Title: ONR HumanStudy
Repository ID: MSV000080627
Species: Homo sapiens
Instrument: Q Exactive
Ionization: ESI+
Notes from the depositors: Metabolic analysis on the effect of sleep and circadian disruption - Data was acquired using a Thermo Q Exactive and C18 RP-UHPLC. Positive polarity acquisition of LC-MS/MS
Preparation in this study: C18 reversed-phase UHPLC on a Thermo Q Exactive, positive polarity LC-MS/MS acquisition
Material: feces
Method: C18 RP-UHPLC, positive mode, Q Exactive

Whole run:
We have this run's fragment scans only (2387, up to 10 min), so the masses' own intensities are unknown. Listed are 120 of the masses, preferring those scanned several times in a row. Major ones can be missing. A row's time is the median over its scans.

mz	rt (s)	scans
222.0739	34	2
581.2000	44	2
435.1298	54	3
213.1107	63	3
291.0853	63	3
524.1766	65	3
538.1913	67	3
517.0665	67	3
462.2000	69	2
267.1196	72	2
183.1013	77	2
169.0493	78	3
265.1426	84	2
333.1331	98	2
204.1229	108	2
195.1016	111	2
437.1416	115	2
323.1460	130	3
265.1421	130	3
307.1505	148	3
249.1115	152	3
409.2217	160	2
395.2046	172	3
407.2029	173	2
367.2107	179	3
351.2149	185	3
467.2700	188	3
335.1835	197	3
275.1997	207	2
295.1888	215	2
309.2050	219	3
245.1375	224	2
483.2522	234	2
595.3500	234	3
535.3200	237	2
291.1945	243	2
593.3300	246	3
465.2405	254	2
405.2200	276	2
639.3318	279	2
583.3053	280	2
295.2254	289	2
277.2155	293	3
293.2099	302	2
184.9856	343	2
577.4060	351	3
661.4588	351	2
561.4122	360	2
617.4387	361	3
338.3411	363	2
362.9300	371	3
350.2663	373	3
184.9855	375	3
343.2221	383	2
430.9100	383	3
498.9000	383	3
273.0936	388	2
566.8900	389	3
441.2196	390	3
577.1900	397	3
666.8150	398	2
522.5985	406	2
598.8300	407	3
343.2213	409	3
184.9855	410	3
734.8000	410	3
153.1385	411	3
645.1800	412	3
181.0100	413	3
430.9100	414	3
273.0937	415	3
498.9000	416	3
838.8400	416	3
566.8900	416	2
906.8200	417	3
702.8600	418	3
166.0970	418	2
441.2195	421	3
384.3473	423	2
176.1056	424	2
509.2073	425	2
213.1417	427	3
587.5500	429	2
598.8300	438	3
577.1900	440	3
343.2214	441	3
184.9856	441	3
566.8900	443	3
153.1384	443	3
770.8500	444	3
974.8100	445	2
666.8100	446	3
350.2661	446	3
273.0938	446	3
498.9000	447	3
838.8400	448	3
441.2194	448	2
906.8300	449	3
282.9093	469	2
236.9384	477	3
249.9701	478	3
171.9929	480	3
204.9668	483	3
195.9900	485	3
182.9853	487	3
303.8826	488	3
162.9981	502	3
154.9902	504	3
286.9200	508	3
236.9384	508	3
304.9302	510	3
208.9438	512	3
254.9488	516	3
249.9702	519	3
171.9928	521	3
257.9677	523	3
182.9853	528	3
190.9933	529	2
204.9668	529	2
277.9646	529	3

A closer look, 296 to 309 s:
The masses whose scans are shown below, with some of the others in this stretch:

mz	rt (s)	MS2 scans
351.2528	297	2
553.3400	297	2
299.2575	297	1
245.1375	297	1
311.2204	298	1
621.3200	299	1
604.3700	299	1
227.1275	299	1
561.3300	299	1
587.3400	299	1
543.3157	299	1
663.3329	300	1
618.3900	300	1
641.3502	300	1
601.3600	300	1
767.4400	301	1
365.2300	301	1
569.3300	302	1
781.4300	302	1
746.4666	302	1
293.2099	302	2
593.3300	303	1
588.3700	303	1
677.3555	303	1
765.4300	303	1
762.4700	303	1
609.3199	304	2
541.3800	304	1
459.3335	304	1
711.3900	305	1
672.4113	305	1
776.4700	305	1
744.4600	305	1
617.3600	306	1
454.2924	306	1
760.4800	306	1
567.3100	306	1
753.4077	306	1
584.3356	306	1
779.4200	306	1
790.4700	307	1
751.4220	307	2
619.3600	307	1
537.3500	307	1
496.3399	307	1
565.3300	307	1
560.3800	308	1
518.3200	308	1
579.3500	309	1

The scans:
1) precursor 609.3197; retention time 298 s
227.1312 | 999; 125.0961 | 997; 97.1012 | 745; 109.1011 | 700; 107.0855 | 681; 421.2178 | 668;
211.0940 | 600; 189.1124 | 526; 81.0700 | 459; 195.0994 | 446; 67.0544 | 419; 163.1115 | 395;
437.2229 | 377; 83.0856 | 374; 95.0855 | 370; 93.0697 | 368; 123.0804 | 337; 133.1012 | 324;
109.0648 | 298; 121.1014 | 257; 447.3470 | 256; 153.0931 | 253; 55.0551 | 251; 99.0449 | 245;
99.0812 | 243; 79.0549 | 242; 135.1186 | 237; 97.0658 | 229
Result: Ion formula C30H50NaO11+; adduct and structure open. This ion alone may not settle the call. (p = 0.96)

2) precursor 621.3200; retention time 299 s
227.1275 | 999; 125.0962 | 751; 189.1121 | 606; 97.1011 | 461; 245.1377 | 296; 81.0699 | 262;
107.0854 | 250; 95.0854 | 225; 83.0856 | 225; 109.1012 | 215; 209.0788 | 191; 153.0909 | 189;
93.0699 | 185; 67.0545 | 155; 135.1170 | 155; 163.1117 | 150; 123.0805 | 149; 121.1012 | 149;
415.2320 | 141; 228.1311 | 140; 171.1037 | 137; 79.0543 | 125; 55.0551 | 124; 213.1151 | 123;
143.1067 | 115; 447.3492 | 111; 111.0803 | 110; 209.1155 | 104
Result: Ion formula probably C31H50NaO11+. This ion alone may not settle the call. (p = 0.51)

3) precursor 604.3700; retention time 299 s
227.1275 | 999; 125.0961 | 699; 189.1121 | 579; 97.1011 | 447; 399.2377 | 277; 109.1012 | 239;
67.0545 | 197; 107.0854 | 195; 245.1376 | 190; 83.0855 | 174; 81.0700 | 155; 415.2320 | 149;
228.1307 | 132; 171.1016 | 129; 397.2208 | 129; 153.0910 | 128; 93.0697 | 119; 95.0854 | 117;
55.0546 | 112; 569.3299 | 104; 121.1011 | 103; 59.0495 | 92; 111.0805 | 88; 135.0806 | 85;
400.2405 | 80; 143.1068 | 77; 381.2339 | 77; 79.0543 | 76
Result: Precursor loses H2O + NH3 to 569.3299. Ion formula probably C30H54NO11+.

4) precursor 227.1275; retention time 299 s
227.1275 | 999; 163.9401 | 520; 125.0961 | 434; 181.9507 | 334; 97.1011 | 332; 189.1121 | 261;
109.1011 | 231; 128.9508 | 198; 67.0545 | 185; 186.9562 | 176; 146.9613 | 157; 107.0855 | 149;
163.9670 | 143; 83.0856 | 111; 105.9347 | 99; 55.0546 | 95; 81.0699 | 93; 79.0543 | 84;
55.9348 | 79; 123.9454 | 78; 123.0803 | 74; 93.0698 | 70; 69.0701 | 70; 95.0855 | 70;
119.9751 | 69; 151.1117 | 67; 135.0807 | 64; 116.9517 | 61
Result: Precursor loses C5H8O4 to 95.0855, C6H10O4 to 81.0699. Assigned ions: 189.1121 C9H17O4+, 97.1011 C7H13+. Ion formula C12H19O4+; adduct and structure open. Possibly formed in the source. (p = 0.97)

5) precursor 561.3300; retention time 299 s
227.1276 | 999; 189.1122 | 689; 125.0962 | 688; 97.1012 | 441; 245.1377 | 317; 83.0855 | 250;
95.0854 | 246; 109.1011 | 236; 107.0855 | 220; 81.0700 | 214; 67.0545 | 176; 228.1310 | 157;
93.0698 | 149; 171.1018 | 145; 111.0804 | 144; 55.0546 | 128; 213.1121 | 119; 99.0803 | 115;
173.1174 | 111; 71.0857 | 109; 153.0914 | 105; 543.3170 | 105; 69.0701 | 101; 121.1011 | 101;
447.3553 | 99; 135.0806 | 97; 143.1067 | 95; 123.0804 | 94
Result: Precursor loses H2O to 543.3170. Low-mass fragments fit 109.1011 C8H13+, 107.0855 C8H11+, 97.1012 C7H13+, 95.0854 C7H11+, 83.0855 C6H11+. Ranked ion formulas (unconfirmed): C28H49O11+ 0.38; C34H45N2O5+ 0.13.

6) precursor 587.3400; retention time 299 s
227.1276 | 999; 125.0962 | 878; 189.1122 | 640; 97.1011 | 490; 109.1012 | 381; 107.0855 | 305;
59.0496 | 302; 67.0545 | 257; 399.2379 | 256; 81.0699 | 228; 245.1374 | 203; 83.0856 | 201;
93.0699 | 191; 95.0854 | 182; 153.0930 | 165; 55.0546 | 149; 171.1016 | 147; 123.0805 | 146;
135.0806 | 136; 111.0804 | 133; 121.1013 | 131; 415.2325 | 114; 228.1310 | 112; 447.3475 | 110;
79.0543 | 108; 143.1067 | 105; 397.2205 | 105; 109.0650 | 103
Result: Assigned ions: 227.1276 C12H19O4+, 189.1122 C9H17O4+, 109.1012 C8H13+, 107.0855 C8H11+, 97.1011 C7H13+, 59.0496 C3H7O+. Ion formula probably C30H51O11+.

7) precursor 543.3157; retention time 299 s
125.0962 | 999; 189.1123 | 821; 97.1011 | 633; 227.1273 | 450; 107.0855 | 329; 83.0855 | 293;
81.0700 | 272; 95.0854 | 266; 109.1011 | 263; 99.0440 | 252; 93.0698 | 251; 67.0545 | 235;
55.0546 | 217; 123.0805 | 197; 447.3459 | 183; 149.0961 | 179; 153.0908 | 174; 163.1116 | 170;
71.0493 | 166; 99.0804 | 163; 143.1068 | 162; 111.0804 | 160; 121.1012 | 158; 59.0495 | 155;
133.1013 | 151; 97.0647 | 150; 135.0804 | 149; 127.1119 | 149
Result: Low-mass fragments fit 107.0855 C8H11+, 97.1011 C7H13+, 95.0854 C7H11+, 83.0855 C6H11+, 81.0700 C6H9+. Ranked ion formulas (unconfirmed): C28H47O10+ 0.28.

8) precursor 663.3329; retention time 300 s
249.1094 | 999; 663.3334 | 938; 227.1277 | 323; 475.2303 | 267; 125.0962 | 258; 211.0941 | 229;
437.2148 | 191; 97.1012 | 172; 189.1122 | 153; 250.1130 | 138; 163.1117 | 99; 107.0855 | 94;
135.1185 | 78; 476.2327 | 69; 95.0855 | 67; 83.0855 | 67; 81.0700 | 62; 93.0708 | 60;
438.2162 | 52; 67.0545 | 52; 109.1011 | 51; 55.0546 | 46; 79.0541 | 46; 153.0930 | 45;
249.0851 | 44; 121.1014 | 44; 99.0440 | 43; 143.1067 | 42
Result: Low-mass fragments fit 107.0855 C8H11+, 97.1012 C7H13+, 95.0855 C7H11+, 83.0855 C6H11+, 81.0700 C6H9+.

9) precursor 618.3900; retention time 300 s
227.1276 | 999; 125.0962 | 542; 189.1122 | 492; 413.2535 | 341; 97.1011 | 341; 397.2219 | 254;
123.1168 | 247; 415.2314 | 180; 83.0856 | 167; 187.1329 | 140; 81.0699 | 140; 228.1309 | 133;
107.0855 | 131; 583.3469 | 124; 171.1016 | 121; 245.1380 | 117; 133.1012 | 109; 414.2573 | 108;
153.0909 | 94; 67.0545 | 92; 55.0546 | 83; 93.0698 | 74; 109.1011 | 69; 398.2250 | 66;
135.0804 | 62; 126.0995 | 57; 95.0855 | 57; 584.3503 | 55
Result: Fragments: 227.1276 C12H19O4+, 189.1122 C9H17O4+. Ion formula probably C31H56NO11+.

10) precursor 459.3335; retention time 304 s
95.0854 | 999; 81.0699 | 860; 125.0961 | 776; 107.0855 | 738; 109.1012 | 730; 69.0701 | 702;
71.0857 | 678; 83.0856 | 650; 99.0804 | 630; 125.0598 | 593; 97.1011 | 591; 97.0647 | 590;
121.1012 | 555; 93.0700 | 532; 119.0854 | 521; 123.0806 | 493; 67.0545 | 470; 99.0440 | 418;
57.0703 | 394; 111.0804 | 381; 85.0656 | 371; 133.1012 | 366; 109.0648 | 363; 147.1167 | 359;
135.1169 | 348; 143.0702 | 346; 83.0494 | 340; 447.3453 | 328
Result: Low-mass fragments fit 109.1012 C8H13+, 107.0855 C8H11+, 95.0854 C7H11+, 81.0699 C6H9+, 69.0701 C5H9+. Ranked ion formulas (unconfirmed): C25H47O7+ 0.25.

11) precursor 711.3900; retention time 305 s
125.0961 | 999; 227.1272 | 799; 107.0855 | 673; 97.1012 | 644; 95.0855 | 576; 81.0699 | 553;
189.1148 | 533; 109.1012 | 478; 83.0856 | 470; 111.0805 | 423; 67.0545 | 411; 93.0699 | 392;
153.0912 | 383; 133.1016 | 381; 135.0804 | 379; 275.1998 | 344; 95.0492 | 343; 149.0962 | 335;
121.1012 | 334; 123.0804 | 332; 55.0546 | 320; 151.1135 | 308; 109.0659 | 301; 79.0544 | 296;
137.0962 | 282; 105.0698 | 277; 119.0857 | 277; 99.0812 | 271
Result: Low-mass fragments fit 109.1012 C8H13+, 107.0855 C8H11+, 97.1012 C7H13+, 95.0855 C7H11+, 81.0699 C6H9+. Ranked ion formulas (unconfirmed): C44H55O8+ 0.16.

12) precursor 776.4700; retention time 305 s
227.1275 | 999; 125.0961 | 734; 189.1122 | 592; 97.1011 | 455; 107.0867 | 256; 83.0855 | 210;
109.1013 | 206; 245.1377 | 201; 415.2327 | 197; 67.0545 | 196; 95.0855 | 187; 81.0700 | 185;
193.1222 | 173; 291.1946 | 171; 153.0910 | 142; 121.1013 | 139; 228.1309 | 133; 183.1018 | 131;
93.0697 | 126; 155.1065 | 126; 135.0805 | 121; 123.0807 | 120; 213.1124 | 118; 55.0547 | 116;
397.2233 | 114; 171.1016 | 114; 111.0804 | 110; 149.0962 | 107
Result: Low-mass fragments fit 109.1013 C8H13+, 107.0867 C8H11+, 97.1011 C7H13+, 83.0855 C6H11+, 67.0545 C5H7+.

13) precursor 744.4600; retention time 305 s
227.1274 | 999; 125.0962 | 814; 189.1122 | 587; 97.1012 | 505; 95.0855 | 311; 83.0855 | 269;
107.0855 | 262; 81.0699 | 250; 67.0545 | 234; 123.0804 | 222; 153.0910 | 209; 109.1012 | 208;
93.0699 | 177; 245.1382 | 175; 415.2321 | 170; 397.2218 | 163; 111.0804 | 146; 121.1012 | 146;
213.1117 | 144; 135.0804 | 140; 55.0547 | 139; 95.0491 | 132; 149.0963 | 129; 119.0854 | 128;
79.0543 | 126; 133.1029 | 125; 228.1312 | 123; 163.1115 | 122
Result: Low-mass fragments fit 107.0855 C8H11+, 97.1012 C7H13+, 95.0855 C7H11+, 83.0855 C6H11+, 81.0699 C6H9+.

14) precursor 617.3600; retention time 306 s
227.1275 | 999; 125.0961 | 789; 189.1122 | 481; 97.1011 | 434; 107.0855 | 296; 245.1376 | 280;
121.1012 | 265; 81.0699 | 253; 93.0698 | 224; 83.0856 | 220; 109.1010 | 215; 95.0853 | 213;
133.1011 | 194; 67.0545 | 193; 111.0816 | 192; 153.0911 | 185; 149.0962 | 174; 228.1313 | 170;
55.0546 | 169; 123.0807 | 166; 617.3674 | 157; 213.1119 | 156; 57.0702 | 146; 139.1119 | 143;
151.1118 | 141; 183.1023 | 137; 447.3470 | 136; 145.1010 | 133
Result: Low-mass fragments fit 107.0855 C8H11+, 97.1011 C7H13+, 93.0698 C7H9+, 83.0856 C6H11+, 81.0699 C6H9+.

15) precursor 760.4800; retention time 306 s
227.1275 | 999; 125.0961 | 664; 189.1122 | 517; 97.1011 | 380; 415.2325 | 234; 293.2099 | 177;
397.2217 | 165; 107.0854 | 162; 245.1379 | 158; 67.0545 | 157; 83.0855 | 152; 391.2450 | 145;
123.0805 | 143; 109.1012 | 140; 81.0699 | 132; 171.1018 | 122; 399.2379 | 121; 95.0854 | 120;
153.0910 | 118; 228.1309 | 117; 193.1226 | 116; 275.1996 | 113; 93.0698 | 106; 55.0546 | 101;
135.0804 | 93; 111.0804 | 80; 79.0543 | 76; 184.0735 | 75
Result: Likely formula C39H66O13 ([M+NH4]+, ion C39H70NO13+). This scan alone may not settle the call. (p = 0.73)

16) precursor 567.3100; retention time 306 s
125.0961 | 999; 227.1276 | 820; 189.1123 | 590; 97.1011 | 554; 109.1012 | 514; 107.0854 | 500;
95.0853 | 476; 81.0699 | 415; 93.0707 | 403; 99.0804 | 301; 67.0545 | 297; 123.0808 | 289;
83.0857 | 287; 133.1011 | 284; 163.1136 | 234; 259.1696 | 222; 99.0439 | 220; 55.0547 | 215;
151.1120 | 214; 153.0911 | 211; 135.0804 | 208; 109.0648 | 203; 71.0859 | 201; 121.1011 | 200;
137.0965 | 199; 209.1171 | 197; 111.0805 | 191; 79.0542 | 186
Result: Ion formula probably C28H48NaO10+. This scan alone may not settle the call. (p = 0.51)

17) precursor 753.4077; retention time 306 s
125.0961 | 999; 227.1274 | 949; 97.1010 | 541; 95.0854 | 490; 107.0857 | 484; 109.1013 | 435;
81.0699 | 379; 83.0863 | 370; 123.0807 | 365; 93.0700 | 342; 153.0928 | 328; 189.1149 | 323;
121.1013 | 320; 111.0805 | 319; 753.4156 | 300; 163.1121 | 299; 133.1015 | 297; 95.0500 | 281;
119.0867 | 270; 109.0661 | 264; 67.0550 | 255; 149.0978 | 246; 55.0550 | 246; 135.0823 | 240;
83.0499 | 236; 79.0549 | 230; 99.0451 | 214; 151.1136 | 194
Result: Low-mass fragments fit 109.1013 C8H13+, 107.0857 C8H11+, 97.1010 C7H13+, 95.0854 C7H11+, 81.0699 C6H9+.

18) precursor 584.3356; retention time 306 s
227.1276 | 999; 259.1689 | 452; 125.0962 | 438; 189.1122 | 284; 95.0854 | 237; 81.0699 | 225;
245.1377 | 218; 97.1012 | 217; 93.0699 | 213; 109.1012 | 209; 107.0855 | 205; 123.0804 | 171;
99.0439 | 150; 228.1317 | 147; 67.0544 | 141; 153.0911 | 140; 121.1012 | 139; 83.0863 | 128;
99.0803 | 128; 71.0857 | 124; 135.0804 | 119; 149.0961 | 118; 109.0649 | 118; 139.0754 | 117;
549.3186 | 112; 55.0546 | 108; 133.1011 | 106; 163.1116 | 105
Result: Low-mass fragments fit 109.1012 C8H13+, 97.1012 C7H13+, 95.0854 C7H11+, 93.0699 C7H9+, 81.0699 C6H9+. Ranked ion formulas (unconfirmed): C37H46NO5+ 0.14.

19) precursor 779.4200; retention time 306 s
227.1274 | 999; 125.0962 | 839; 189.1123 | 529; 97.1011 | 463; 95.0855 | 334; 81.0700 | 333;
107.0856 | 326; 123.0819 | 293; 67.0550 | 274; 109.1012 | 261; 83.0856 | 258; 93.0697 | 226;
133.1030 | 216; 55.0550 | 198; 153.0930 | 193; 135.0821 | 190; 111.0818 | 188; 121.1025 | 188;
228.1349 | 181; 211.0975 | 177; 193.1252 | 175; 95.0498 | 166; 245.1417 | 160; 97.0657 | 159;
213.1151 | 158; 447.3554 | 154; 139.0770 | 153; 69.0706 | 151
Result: Low-mass fragments fit 107.0856 C8H11+, 97.1011 C7H13+, 95.0855 C7H11+, 81.0700 C6H9+, 67.0550 C5H7+.

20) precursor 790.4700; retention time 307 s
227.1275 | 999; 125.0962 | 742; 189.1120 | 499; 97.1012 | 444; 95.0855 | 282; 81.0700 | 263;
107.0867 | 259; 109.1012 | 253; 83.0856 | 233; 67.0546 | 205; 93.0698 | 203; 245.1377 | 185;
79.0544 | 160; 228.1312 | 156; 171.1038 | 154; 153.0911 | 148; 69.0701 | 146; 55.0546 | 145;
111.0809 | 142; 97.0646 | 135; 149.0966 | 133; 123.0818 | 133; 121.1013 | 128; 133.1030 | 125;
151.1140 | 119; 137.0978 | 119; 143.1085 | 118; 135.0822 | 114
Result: Low-mass fragments fit 109.1012 C8H13+, 107.0867 C8H11+, 97.1012 C7H13+, 95.0855 C7H11+, 81.0700 C6H9+.

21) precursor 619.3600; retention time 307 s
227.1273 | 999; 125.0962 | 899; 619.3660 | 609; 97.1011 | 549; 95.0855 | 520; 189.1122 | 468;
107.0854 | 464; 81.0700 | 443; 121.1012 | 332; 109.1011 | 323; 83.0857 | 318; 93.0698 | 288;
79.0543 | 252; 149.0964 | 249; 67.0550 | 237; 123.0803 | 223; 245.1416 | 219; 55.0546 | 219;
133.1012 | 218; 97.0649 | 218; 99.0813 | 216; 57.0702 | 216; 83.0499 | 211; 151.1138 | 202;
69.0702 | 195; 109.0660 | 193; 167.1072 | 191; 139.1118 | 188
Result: Low-mass fragments fit 109.1011 C8H13+, 107.0854 C8H11+, 97.1011 C7H13+, 95.0855 C7H11+, 81.0700 C6H9+. Ranked ion formulas (unconfirmed): C38H51O7+ 0.15.

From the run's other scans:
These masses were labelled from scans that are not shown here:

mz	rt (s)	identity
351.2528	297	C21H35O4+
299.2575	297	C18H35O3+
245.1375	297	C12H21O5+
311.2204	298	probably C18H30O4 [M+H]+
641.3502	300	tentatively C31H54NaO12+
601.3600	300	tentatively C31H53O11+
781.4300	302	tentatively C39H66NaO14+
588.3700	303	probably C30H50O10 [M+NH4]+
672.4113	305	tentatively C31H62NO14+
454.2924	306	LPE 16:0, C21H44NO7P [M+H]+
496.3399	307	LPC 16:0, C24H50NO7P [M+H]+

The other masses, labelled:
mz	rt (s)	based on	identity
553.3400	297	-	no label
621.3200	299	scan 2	tentatively C31H50NaO11+
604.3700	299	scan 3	tentatively C30H54NO11+
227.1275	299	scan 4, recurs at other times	C12H19O4+ (perhaps background, or a peak's tail)
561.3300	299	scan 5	no label
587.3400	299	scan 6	tentatively C30H51O11+
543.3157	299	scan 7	no label
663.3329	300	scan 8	no label
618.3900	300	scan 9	tentatively C31H56NO11+
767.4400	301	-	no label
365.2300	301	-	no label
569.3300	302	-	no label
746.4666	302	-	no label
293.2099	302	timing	probably [M+H-H2O]+ of the molecule that gives 311.2204 (C18H30O4)
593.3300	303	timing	probably [M+Na]+ of the molecule that gives 588.3700 (C30H50O10)
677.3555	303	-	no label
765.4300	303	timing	probably [M+Na]+ of the molecule that gives 760.4800 (C39H66O13)
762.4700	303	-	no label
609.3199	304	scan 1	probably C30H50NaO11+
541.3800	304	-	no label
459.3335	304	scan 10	no label
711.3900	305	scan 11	no label
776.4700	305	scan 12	no label
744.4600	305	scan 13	no label
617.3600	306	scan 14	no label
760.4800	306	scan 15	probably C39H66O13 [M+NH4]+
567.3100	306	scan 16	tentatively C28H48NaO10+
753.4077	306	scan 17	no label
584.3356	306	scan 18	no label
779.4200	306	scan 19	no label
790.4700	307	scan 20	no label
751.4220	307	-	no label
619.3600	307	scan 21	no label
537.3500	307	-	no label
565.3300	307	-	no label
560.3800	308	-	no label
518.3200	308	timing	probably [M+Na]+ of the molecule that gives 496.3399 (LPC 16:0)
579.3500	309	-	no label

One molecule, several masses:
- At 298 s, 2 masses probably come from one molecule, C18H30O4: 311.2204 [M+H]+ and 293.2099 [M+H-H2O]+.
- At 303 s, 2 masses probably come from one molecule, C30H50O10: 588.3700 [M+NH4]+ and 593.3300 [M+Na]+.
- At 306 s, 2 masses probably come from one molecule, C39H66O13: 760.4800 [M+NH4]+ and 765.4300 [M+Na]+.
- At 307 s, 2 masses probably come from one molecule, LPC 16:0 (C24H50NO7P): 496.3399 [M+H]+ and 518.3200 [M+Na]+.